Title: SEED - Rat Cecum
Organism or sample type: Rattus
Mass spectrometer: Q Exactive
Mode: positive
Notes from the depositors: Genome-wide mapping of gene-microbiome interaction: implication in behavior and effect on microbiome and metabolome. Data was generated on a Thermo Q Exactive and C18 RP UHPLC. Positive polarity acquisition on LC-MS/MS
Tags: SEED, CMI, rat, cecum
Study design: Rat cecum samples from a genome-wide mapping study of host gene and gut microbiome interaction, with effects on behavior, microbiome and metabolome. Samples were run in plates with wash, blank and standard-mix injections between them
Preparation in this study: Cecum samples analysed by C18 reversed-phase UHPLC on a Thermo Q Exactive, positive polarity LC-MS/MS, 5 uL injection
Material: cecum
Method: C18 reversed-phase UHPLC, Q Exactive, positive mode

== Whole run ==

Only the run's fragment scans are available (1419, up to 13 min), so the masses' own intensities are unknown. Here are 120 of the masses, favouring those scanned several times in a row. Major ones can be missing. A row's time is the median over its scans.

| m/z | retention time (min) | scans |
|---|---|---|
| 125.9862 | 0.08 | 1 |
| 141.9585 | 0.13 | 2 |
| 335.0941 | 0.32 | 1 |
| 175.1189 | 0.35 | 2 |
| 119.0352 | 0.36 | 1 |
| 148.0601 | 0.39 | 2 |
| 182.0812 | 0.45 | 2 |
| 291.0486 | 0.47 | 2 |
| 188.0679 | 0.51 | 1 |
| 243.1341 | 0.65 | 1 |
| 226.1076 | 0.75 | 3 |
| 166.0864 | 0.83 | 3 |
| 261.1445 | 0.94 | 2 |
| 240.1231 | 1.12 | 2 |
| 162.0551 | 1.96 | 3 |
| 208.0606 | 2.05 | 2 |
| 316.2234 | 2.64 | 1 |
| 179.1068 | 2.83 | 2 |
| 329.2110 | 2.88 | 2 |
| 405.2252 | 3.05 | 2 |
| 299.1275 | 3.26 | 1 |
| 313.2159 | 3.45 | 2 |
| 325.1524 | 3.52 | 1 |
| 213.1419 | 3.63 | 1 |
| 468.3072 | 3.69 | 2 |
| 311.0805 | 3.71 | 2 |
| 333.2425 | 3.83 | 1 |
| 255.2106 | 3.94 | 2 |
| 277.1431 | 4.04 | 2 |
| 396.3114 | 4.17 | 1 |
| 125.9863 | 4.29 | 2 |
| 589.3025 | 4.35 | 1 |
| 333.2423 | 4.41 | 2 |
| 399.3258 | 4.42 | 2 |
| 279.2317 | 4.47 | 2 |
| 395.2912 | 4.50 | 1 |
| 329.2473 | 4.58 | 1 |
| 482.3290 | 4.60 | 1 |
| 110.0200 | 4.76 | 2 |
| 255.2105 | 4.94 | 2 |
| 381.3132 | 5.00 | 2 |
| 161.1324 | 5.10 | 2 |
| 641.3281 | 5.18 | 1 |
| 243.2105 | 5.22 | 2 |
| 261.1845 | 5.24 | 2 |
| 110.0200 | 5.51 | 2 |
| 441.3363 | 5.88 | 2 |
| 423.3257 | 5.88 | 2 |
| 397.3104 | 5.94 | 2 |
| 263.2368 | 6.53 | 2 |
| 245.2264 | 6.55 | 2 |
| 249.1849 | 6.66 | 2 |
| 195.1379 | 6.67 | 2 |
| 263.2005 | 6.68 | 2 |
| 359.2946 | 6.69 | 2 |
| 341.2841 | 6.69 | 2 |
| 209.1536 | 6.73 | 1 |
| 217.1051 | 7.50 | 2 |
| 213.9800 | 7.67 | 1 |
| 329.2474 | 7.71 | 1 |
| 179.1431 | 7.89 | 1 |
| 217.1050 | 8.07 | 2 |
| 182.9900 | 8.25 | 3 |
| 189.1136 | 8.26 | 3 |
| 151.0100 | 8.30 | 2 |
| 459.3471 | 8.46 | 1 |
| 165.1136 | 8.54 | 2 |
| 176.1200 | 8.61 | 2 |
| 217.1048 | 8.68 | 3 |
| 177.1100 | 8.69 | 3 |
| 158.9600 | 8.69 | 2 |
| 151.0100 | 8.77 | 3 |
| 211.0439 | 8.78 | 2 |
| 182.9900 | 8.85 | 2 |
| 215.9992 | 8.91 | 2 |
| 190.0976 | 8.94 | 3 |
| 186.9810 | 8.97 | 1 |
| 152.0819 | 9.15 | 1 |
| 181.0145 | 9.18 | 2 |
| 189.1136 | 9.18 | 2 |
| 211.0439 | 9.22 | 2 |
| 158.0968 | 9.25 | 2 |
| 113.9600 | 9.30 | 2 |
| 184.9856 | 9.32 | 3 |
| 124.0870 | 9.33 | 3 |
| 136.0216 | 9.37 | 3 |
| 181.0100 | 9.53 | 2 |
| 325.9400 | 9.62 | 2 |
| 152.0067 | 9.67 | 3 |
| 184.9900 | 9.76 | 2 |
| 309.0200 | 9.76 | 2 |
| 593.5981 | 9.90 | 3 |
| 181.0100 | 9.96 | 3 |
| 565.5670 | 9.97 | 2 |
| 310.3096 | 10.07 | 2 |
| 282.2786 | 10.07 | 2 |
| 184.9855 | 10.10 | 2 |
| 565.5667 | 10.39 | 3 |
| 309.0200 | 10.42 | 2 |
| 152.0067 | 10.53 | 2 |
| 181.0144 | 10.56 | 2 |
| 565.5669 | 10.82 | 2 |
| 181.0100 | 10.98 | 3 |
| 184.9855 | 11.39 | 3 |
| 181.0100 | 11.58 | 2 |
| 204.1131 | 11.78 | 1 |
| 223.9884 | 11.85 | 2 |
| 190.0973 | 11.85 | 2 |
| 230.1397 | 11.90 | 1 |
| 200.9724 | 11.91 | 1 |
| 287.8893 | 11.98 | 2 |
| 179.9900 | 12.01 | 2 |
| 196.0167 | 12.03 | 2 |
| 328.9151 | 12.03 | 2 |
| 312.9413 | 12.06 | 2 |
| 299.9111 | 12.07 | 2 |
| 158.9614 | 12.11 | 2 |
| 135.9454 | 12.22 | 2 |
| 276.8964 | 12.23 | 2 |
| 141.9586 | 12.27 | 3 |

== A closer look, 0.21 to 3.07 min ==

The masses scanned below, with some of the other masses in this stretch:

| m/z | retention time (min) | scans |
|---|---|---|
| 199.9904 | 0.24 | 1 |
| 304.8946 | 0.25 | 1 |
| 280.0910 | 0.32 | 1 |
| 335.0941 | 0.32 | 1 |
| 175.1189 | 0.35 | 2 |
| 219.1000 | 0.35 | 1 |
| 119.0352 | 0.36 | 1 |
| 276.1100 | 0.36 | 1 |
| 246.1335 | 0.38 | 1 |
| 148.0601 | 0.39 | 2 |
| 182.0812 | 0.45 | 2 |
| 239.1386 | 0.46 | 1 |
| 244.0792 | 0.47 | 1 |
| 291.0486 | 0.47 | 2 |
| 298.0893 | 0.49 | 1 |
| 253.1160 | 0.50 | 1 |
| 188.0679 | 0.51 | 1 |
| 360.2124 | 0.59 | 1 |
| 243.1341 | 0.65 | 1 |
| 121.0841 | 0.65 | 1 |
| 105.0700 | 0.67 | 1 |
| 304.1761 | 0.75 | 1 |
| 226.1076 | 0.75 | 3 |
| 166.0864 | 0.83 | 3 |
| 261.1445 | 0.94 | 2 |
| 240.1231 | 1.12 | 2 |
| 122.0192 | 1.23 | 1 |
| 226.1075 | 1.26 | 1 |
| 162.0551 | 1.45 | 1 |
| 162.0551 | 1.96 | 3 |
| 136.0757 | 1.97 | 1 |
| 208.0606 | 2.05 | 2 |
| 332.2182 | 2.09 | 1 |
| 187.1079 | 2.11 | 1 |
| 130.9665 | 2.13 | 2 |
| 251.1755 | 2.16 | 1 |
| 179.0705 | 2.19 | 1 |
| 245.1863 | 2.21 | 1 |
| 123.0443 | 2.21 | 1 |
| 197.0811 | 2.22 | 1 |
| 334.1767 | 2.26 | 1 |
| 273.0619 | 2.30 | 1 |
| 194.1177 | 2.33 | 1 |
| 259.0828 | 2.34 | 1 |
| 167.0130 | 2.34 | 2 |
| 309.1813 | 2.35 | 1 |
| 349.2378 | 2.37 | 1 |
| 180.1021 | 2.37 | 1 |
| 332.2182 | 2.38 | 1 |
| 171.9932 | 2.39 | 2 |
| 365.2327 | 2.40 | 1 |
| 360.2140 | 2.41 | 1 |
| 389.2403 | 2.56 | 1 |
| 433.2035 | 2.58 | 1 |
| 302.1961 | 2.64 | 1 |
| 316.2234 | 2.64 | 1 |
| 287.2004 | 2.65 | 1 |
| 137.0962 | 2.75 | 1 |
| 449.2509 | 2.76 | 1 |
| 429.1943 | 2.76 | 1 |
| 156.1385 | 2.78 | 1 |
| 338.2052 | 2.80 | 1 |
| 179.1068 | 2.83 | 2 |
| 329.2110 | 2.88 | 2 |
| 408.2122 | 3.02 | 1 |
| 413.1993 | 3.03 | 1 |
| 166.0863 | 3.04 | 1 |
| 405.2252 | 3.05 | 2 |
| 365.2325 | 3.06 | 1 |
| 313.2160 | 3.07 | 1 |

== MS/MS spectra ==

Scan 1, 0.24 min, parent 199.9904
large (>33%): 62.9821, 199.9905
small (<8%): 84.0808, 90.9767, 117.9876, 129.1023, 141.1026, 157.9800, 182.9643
Likely inorganic or metal-containing ion. Estimated probability 0.80.

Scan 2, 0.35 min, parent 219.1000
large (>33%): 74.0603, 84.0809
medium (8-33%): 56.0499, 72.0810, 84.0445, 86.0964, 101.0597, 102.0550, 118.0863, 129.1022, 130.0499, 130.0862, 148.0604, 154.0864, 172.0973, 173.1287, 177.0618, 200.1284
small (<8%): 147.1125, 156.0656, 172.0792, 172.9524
By mass alone: 172.0973 C8H14NO3+, 154.0864 C8H12NO2+, 129.1022 C6H13N2O+, 101.0597 C5H9O2+, 86.0964 C5H12N+, 84.0809 C5H10N+, 84.0445 C4H6NO+, 74.0603 C3H8NO+, 72.0810 C4H10N+, 56.0499 C3H6N+. Often a marker: 86.0964 (leucine or isoleucine immonium), 84.0809 (lysine or pipecolate immonium), 84.0445 (glutamate or glutamine fragment); isomers are possible.

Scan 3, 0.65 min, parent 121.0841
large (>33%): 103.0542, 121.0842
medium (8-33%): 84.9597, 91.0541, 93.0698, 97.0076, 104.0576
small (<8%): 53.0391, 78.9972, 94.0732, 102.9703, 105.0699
Composition C8H10N+; not identified further. What was isolated is the M+1 isotope of that ion. Estimated probability 0.98.

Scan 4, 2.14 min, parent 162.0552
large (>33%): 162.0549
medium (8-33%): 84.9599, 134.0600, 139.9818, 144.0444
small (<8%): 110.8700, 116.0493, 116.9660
Tentative composition C9H8NO2+.

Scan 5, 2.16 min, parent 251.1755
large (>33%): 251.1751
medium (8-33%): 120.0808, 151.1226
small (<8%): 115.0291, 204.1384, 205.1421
Tentative composition C14H23N2O2+. Estimated probability 0.62.
Chance of each structure for C14H22N2O2 [M+H]+: tert-butyl N-[2-(4-aminophenyl)ethyl]-N-methylcarbamate, CN(CCc1ccc(N)cc1)C(=O)OC(C)(C)C: 10% | none of these: 90%
Peak assignments: 120.0808 = C8H10N+ | 151.1226 = C9H15N2+ | 204.1384 = C13H18NO+ (CH5NO lost) | 251.1751 = precursor

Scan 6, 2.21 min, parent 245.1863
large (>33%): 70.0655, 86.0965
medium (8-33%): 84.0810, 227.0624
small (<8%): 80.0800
Likely formula C12H24N2O3 ([M+H]+, ion C12H25N2O3+). Estimated probability 0.87. Class: Carboxylic acids and derivatives.
Chance of each structure for C12H24N2O3 [M+H]+: Leucylleucine, CC(C)CC(N)C(=O)NC(CC(C)C)C(=O)O: 20% | none of these: 80%
Peak assignments: 70.0655 = C4H8N+ | 84.0810 = C5H10N+ | 86.0965 = C5H12N+

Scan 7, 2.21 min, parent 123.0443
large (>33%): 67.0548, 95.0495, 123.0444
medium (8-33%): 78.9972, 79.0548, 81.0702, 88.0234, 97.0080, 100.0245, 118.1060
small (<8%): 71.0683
Losses from the precursor: CO to 95.0495, CO2 to 79.0548. By mass alone: 95.0495 C6H7O+, 79.0548 C6H7+, 67.0548 C5H7+.

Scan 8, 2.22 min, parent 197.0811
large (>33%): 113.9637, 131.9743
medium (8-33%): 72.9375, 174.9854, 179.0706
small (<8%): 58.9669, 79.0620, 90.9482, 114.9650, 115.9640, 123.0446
Likely inorganic or metal-containing ion. Estimated probability 0.80.

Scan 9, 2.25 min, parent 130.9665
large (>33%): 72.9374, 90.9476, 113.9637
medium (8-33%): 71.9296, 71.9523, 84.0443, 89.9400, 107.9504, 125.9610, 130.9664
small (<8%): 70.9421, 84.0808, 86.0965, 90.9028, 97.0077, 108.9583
Likely inorganic or metal-containing ion. Estimated probability 0.80.

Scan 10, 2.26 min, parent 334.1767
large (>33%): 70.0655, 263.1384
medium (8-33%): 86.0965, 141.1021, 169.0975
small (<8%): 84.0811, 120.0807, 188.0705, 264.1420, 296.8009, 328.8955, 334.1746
Likely Ala-Pro-Phe, CC(N)C(=O)N1CCCC1C(=O)NC(Cc1ccccc1)C(=O)O or a close isomer (C17H23N3O4, [M+H]+). Estimated probability 0.75. Class: Polypeptides.
Peak assignments: 70.0655 = C4H8N+ | 84.0811 = C5H10N+ | 86.0965 = C5H12N+ | 120.0807 = C8H10N+ | 141.1021 = C7H13N2O+ | 169.0975 = C8H13N2O2+ | 188.0705 = C11H10NO2+ | 263.1384 = C14H19N2O3+ (C3H5NO lost) | 334.1746 = precursor

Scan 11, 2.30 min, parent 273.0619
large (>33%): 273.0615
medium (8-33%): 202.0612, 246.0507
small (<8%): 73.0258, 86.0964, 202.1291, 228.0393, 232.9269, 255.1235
Likely metal adduct ion. Estimated probability 0.52.

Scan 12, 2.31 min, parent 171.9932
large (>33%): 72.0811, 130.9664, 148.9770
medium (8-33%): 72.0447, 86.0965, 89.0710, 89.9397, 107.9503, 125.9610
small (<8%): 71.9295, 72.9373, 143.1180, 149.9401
Likely inorganic or metal-containing ion. Estimated probability 0.80.

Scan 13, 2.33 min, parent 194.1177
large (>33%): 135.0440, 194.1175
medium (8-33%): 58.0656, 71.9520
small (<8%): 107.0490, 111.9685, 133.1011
Tentatively (4-carboxyphenyl)methyl-trimethylazanium, C[N+](C)(C)Cc1ccc(C(=O)O)cc1 (C11H16NO2, [M]+). Estimated probability 0.57.
Chance of each structure for C11H16NO2 [M]+: (4-carboxyphenyl)methyl-trimethylazanium, C[N+](C)(C)Cc1ccc(C(=O)O)cc1: 57% | (3-carboxyphenyl)methyl-trimethylazanium, C[N+](C)(C)Cc1cccc(C(=O)O)c1: 6% | none of these: 37%
Peak assignments: 58.0656 = C3H8N+ | 133.1011 = C10H13+ (CH3NO2 lost) | 135.0440 = C8H7O2+ (C3H9N lost) | 194.1175 = precursor

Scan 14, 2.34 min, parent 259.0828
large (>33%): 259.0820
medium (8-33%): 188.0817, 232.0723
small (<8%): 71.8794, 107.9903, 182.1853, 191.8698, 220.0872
Tentative composition C12H11N4O3+. Estimated probability 0.70.
Chance of each structure for C12H10N4O3 [M+H]+: Cc1cc2[nH]c3nc(=O)[nH]c(=O)c-3nc2c(O)c1C (in silico): 11% | Cn1c2nc3ccccc3[n+](=O)c-2c([O-])n(C)c1=O: 3% | none of these: 86%
Peak assignments: 188.0817 = C10H10N3O+ (C2HNO2 lost) | 232.0723 = C11H10N3O3+ (HCN lost) | 259.0820 = precursor

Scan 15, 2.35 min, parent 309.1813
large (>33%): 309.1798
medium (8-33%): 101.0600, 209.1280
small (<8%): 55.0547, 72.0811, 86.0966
Likely formula C16H24N2O4 ([M+H]+, ion C16H25N2O4+). This scan alone may not settle the call. Estimated probability 0.77.
Chance of each structure for C16H24N2O4 [M+H]+: COCC(NC(=O)OC(C)(C)C)C(=O)NCc1ccccc1: 10% | none of these: 90%
Peak assignments: 55.0547 = C4H7+ | 72.0811 = C4H10N+ | 86.0966 = C5H12N+ | 101.0600 = C5H9O2+ | 209.1280 = C11H17N2O2+ | 309.1798 = precursor

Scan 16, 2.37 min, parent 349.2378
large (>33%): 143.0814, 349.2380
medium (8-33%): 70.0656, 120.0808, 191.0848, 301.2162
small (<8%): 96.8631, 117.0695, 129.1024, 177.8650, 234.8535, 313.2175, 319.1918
Losses from the precursor: 2 H2O to 313.2175. By mass alone: 143.0814 C6H11N2O2+, 129.1024 C6H13N2O+, 120.0808 C8H10N+, 117.0695 C9H9+, 70.0656 C4H8N+. Often a marker: 120.0808 (phenylalanine immonium), 70.0656 (proline immonium); isomers are possible.

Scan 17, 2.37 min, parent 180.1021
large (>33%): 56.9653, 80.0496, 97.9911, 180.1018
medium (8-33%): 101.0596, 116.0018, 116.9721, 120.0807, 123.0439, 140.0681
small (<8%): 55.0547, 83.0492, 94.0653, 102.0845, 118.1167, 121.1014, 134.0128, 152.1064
Tentative composition C10H14NO2+.

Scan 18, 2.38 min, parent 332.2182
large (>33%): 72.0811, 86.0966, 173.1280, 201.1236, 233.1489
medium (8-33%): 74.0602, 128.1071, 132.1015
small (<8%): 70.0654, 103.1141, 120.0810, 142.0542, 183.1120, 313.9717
Likely formula C15H29N3O5 ([M+H]+, ion C15H30N3O5+). Estimated probability 0.99. Class: Polypeptides.
Chance of each structure for C15H29N3O5 [M+H]+: Val-Thr-Leu, CC(C)CC(NC(=O)C(NC(=O)C(N)C(C)C)C(C)O)C(=O)O: 16% | Val-Thr-Ile, CCC(C)C(NC(=O)C(NC(=O)C(N)C(C)C)C(C)O)C(=O)O: 6% | none of these: 78%
Peak assignments: 70.0654 = C4H8N+ | 72.0811 = C4H10N+ | 74.0602 = C3H8NO+ | 86.0966 = C5H12N+ | 120.0810 = C8H10N+ | 128.1071 = C7H14NO+ | 132.1015 = C6H14NO2+ | 173.1280 = C8H17N2O2+ | 183.1120 = C9H15N2O2+ | 201.1236 = C9H17N2O3+ | 233.1489 = C10H21N2O4+ (C5H9NO lost)

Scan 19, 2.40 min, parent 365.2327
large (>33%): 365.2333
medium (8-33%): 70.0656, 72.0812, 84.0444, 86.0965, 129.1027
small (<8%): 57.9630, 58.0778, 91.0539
By mass alone: 129.1027 C6H13N2O+, 91.0539 C7H7+, 86.0965 C5H12N+, 84.0444 C4H6NO+, 72.0812 C4H10N+, 70.0656 C4H8N+. Often a marker: 91.0539 (benzyl or tropylium), 86.0965 (leucine or isoleucine immonium), 84.0444 (glutamate or glutamine fragment); isomers are possible. Tentative formulas, best first: C22H29N4O+ 0.25.

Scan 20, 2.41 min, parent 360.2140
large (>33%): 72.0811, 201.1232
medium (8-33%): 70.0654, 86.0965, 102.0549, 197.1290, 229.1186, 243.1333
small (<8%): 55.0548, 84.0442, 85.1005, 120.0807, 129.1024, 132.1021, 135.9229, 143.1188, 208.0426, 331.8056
Likely formula C16H29N3O6 ([M+H]+, ion C16H30N3O6+). Estimated probability 0.96.
Chance of each structure for C16H29N3O6 [M+H]+: Val-Glu-Ile, CCC(C)C(NC(=O)C(CCC(=O)O)NC(=O)C(N)C(C)C)C(=O)O: 7% | Glu-Val-Ile, CCC(C)C(NC(=O)C(NC(=O)C(N)CCC(=O)O)C(C)C)C(=O)O: 3% | none of these: 90%
Peak assignments: 70.0654 = C4H8N+ | 72.0811 = C4H10N+ | 84.0442 = C4H6NO+ | 86.0965 = C5H12N+ | 102.0549 = C4H8NO2+ | 120.0807 = C8H10N+ | 132.1021 = C6H14NO2+ | 197.1290 = C10H17N2O2+ | 201.1232 = C9H17N2O3+ | 229.1186 = C10H17N2O4+ | 243.1333 = C11H19N2O4+

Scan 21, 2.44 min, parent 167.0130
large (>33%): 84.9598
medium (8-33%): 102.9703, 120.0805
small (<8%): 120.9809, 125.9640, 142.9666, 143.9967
Likely calcium adduct ion: CaC5H7N2O2+. Estimated probability 0.86.

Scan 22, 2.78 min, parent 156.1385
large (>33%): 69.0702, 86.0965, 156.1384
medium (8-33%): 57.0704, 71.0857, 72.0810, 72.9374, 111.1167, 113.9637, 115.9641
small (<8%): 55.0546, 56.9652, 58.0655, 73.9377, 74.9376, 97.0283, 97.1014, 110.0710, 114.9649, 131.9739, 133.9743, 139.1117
Probably FA 9:1 amide, C9H17NO, as [M+H]+. Estimated probability 0.74.
Peak assignments: 57.0704 = C4H9+ (C5H9NO lost) | 58.0655 = C3H8N+ (C6H10O lost) | 69.0702 = C5H9+ (C4H9NO lost) | 71.0857 = C5H11+ (C4H7NO lost) | 72.0810 = C4H10N+ (C5H8O lost) | 86.0965 = C5H12N+ (C4H6O lost) | 97.1014 = C7H13+ (C2H5NO lost) | 111.1167 = C8H15+ (CH3NO lost) | 139.1117 = C9H15O+ (NH3 lost) | 156.1384 = precursor

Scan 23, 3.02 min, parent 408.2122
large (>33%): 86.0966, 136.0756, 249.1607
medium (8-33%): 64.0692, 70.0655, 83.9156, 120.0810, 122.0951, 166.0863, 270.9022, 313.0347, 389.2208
Likely formula C20H29N3O6 ([M+H]+, ion C20H30N3O6+). This scan alone may not settle the call. Estimated probability 0.78.
Chance of each structure for C20H29N3O6 [M+H]+: Glu-Leu-Phe, CC(C)CC(NC(=O)C(N)CCC(=O)O)C(=O)NC(Cc1ccccc1)C(=O)O: 26% | Glu-Ile-Phe, CCC(C)C(NC(=O)C(N)CCC(=O)O)C(=O)NC(Cc1ccccc1)C(=O)O: 20% | none of these: 54%
Peak assignments: 70.0655 = C4H8N+ | 86.0966 = C5H12N+ | 120.0810 = C8H10N+ | 136.0756 = C8H10NO+ | 166.0863 = C9H12NO2+ | 249.1607 = C14H21N2O2+

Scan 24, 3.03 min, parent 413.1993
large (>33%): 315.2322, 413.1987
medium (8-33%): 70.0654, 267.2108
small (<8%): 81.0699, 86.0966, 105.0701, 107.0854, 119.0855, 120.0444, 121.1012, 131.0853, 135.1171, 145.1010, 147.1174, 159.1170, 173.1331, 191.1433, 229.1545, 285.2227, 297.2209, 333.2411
By mass alone: 173.1331 C13H17+, 159.1170 C12H15+, 147.1174 C11H15+, 145.1010 C11H13+, 135.1171 C10H15+, 131.0853 C10H11+, 121.1012 C9H13+, 119.0855 C9H11+, 107.0854 C8H11+, 105.0701 C8H9+, 86.0966 C5H12N+, 81.0699 C6H9+, 70.0654 C4H8N+. Often a marker: 70.0654 (proline immonium); isomers are possible.

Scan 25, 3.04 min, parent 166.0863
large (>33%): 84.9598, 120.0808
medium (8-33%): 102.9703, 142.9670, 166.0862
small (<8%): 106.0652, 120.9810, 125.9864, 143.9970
Composition C9H12NO2+; not identified further. Some main peaks are unassigned, so the spectrum may be mixed.

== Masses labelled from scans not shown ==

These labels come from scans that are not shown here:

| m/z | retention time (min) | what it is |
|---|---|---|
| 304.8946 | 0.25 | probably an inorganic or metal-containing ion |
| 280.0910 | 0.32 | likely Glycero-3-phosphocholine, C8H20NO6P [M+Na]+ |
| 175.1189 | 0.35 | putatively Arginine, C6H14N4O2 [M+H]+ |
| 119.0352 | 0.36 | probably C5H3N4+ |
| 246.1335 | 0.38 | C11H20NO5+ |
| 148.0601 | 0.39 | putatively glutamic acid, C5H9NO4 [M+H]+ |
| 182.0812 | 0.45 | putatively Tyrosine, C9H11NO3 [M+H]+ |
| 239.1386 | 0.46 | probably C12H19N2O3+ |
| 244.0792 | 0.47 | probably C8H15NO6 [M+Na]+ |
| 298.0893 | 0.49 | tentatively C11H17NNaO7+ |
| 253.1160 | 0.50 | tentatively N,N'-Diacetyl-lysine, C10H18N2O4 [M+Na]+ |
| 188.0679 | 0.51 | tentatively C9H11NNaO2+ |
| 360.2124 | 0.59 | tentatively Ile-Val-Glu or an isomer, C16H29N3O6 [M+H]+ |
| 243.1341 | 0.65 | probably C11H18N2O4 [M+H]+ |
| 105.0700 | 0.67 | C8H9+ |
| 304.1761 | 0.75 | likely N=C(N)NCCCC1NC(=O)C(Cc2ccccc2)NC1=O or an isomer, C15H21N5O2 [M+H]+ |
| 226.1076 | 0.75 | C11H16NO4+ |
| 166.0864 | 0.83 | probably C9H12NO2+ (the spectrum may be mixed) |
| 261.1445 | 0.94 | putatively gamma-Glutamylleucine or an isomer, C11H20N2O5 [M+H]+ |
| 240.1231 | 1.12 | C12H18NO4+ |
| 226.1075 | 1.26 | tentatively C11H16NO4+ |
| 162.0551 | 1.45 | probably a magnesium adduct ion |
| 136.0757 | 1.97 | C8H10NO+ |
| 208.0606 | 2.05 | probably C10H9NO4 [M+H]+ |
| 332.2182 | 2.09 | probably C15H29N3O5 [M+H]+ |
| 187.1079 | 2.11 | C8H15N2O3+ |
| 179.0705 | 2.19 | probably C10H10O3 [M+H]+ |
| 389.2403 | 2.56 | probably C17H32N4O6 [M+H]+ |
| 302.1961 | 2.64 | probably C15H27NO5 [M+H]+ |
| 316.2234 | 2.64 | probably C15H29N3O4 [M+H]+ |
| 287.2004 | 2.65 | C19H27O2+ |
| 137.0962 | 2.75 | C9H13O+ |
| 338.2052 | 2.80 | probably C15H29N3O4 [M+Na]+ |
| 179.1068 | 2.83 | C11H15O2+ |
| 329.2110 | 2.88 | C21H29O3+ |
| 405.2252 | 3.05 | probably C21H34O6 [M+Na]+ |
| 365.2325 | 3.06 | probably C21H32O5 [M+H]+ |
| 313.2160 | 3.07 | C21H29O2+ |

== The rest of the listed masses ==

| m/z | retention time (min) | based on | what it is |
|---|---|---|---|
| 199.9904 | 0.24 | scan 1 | probably an inorganic or metal-containing ion |
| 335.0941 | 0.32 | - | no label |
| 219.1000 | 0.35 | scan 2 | no label |
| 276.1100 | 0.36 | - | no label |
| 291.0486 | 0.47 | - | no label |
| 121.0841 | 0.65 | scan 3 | perhaps an isotope peak of C8H10N+ |
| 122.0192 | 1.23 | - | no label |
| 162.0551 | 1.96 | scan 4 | tentatively C9H8NO2+ |
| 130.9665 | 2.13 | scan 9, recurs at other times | probably an inorganic or metal-containing ion (perhaps background, or a peak's tail) |
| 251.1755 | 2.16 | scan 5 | tentatively C14H23N2O2+ |
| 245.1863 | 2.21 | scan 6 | probably C12H24N2O3 [M+H]+ |
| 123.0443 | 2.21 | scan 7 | no label |
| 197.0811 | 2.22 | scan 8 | probably an inorganic or metal-containing ion |
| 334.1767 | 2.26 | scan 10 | likely Ala-Pro-Phe or an isomer, C17H23N3O4 [M+H]+ |
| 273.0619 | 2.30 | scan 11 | probably a metal adduct ion |
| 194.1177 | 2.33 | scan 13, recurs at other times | tentatively (4-carboxyphenyl)methyl-trimethylazanium, C11H16NO2 [M]+, usually a lab contaminant (perhaps background, or a peak's tail) |
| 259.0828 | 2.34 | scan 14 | tentatively C12H11N4O3+ |
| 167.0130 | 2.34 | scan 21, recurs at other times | probably a calcium adduct ion (perhaps background, or a peak's tail) |
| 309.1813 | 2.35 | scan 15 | probably C16H24N2O4 [M+H]+ |
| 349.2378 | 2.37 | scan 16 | no label |
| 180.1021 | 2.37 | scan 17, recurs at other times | tentatively C10H14NO2+ (perhaps background, or a peak's tail) |
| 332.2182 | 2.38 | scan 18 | probably C15H29N3O5 [M+H]+ |
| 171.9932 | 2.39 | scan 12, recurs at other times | probably an inorganic or metal-containing ion (perhaps background, or a peak's tail) |
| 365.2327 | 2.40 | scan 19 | no label |
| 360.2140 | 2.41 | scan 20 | probably C16H29N3O6 [M+H]+ |
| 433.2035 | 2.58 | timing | probably [M+2Na-H]+ of the molecule that gives 389.2403 (C17H32N4O6) |
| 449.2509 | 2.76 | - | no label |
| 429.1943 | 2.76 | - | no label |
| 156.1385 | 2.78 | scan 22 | likely FA 9:1 amide, C9H17NO [M+H]+ |
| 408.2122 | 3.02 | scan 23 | probably C20H29N3O6 [M+H]+ |
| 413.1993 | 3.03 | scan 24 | no label |
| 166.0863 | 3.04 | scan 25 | probably C9H12NO2+ (the spectrum may be mixed) |

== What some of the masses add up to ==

- At 2.56 min, 2 masses probably come from one molecule, C17H32N4O6: 389.2403 [M+H]+ and 433.2035 [M+2Na-H]+.